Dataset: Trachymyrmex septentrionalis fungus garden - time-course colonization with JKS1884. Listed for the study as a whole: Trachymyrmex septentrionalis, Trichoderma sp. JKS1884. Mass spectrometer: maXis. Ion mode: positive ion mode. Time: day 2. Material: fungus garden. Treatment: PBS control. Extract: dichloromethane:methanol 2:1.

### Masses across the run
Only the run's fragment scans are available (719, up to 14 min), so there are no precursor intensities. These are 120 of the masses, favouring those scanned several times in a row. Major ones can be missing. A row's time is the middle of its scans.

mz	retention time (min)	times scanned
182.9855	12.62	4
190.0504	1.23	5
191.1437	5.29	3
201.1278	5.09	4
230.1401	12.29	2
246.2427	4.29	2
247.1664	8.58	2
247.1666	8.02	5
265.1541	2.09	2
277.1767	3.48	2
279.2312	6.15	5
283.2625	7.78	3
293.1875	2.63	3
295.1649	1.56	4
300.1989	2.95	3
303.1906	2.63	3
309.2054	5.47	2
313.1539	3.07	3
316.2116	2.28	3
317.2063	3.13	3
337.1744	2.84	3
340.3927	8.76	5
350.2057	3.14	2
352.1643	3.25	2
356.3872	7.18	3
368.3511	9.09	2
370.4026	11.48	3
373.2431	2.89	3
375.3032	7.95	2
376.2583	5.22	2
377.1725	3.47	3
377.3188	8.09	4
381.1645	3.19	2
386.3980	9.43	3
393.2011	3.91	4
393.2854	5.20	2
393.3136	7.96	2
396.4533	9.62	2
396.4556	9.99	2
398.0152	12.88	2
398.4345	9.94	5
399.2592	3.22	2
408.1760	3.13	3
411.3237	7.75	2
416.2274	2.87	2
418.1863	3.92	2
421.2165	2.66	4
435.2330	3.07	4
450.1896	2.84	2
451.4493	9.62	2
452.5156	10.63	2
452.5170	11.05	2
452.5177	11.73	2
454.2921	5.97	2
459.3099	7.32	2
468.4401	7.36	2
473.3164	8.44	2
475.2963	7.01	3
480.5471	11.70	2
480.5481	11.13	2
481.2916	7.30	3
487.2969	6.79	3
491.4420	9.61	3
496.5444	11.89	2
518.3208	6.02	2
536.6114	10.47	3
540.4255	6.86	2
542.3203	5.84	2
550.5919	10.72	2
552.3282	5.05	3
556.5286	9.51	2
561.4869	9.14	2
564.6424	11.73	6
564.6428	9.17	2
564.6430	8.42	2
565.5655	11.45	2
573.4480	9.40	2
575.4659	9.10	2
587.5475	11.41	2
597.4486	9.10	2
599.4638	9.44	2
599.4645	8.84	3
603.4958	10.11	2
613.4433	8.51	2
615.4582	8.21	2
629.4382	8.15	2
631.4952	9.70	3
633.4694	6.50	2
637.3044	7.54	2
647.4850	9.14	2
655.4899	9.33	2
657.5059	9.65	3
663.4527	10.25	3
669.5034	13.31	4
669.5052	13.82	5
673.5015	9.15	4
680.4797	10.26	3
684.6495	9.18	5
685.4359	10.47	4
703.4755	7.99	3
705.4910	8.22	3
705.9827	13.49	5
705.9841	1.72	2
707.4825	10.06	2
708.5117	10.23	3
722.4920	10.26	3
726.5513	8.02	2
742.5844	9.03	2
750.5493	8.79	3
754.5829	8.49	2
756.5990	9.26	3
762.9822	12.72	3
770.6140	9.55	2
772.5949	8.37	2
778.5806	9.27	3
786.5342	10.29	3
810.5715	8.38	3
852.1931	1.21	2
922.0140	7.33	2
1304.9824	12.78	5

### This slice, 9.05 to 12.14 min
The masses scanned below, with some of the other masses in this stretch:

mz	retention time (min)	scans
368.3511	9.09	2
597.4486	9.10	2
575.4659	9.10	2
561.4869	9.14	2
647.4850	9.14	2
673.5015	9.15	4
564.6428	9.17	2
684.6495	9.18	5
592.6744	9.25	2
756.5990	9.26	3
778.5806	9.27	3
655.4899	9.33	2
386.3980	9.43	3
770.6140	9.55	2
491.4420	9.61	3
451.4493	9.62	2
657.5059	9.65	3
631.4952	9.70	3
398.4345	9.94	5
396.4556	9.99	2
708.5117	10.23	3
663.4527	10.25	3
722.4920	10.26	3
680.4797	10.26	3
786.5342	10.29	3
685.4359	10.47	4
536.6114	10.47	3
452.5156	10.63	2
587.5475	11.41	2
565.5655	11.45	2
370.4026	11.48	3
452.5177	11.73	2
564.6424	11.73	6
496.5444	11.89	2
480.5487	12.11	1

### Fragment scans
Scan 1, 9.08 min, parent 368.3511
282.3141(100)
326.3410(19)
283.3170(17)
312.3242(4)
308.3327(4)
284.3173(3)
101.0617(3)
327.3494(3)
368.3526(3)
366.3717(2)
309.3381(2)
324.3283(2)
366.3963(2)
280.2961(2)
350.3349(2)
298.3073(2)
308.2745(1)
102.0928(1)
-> Ion formula C23H46NO2+; adduct and structure open. A better scan would help confirm this.

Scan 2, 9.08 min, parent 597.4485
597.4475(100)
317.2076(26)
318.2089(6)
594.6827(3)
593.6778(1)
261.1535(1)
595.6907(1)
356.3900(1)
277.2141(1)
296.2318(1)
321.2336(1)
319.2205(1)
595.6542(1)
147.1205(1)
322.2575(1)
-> Ion formula probably C36H62NaO5+.

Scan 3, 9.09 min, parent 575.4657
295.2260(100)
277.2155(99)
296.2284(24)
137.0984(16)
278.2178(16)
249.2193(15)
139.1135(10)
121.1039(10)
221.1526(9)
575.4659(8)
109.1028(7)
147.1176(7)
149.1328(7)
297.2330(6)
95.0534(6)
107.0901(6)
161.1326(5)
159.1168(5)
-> Ion formula probably C36H63O5+. A better scan would help confirm this.

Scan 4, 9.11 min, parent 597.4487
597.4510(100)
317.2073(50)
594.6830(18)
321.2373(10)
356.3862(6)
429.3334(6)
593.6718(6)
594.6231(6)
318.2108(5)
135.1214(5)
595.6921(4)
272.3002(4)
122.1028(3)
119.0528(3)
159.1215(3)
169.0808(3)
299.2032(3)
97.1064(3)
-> Ion formula probably C36H62NaO5+. Another ion of the same compound would help confirm this.

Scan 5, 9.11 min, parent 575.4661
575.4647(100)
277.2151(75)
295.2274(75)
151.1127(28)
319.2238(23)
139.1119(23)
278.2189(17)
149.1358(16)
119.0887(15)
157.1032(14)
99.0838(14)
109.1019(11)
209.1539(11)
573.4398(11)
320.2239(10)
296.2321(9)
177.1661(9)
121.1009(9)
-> Fragments with one fitting formula: 109.1019 C8H13+. No formula scored well. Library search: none.

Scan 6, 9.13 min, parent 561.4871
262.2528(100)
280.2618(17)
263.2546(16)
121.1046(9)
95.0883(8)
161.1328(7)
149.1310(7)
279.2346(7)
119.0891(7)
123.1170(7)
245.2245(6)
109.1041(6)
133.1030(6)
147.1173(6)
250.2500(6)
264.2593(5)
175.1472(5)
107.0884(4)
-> Ion formula probably C36H65O4+. The call may need more than this one scan. Some main peaks are unassigned, so the spectrum may be mixed.

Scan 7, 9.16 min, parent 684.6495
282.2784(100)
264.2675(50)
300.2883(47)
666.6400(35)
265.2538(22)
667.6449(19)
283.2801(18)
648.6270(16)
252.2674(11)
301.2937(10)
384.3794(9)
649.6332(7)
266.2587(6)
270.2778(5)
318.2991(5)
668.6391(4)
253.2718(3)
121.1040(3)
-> Ion formula probably C42H86NO5+. A better scan would help confirm this.

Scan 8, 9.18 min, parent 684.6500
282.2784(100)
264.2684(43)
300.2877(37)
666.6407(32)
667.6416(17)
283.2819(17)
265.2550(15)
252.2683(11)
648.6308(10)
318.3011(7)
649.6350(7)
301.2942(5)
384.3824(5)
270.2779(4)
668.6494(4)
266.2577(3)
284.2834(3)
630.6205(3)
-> Ion formula probably C42H86NO5+. A better scan would help confirm this.

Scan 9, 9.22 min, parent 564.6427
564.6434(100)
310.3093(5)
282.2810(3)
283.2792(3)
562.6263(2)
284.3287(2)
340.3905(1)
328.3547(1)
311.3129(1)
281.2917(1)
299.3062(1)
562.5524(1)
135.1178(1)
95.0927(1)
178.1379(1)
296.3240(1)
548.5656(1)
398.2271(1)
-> Ion formula probably C39H82N+.

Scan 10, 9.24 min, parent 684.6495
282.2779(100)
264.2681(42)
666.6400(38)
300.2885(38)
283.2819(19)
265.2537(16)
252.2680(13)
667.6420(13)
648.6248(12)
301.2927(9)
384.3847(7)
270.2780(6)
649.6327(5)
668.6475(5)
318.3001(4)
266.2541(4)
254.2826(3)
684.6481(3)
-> Ion formula C42H86NO5+; adduct and structure open. A better scan would help confirm this.

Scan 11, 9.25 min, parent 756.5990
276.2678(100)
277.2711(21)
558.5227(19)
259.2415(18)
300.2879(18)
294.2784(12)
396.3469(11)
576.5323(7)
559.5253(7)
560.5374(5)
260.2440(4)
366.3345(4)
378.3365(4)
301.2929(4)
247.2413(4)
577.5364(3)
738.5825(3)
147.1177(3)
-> Ion formula probably C43H82NO9+. Another ion of the same compound would help confirm this.

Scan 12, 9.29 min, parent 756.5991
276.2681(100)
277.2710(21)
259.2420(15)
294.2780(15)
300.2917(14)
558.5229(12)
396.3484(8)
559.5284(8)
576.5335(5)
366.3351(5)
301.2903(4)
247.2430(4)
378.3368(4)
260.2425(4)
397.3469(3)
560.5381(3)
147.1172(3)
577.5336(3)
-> Ion formula C43H82NO9+; adduct and structure open.

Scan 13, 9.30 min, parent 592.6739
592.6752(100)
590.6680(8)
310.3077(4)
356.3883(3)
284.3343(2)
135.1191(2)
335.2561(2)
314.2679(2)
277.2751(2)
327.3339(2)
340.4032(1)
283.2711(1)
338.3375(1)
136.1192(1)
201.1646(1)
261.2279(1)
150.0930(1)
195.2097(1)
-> Ion formula probably C41H86N+. A better scan would help confirm this.

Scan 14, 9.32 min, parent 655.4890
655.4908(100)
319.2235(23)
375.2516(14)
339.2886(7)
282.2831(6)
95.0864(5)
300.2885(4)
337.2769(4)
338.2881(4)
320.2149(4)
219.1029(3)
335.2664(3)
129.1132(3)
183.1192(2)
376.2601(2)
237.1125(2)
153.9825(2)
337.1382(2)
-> Fragments with one fitting formula: 129.1132 C5H13N4+, 95.0864 C7H11+. No formula scored well. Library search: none.

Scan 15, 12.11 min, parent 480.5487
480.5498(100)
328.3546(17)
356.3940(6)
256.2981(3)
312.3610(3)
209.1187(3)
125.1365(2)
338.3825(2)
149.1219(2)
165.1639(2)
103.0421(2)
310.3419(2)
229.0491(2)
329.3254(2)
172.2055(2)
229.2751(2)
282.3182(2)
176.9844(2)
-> Ion formula probably C33H70N+. A better scan would help confirm this.

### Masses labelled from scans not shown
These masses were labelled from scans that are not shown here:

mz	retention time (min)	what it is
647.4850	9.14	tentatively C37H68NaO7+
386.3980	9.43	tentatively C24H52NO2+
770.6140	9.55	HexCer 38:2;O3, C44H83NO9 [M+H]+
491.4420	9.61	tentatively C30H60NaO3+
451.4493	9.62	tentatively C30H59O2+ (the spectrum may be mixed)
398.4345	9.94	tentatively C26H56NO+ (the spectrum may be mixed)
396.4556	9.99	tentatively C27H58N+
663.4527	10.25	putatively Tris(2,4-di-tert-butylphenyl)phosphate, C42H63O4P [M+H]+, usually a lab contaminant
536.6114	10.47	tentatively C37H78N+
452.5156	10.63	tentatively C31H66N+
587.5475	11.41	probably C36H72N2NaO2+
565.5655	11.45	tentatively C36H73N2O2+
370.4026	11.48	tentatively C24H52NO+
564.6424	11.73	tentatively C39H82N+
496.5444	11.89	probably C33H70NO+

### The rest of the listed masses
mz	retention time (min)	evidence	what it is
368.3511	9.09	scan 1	probably C23H46NO2+
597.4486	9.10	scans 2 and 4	tentatively C36H62NaO5+
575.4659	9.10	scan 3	tentatively C36H63O5+
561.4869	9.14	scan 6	tentatively C36H65O4+ (the spectrum may be mixed)
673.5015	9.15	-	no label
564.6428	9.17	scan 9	tentatively C39H82N+
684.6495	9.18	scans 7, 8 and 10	tentatively C42H86NO5+
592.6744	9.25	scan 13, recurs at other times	tentatively C41H86N+ (perhaps background, or a peak's tail)
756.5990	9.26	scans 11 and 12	tentatively C43H82NO9+
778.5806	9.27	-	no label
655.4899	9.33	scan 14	no label
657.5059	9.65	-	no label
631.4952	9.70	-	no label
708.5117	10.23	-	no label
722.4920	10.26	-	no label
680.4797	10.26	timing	probably [M+NH4]+ of the molecule that gives 663.4527 (putatively Tris(2,4-di-tert-butylphenyl)phosphate), usually a lab contaminant
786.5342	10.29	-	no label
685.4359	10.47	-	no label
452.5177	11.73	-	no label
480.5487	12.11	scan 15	tentatively C33H70N+

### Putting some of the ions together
- At 10.25 min, 2 masses probably come from one molecule, putatively Tris(2,4-di-tert-butylphenyl)phosphate (C42H63O4P), usually a lab contaminant: 663.4527 [M+H]+ and 680.4797 [M+NH4]+.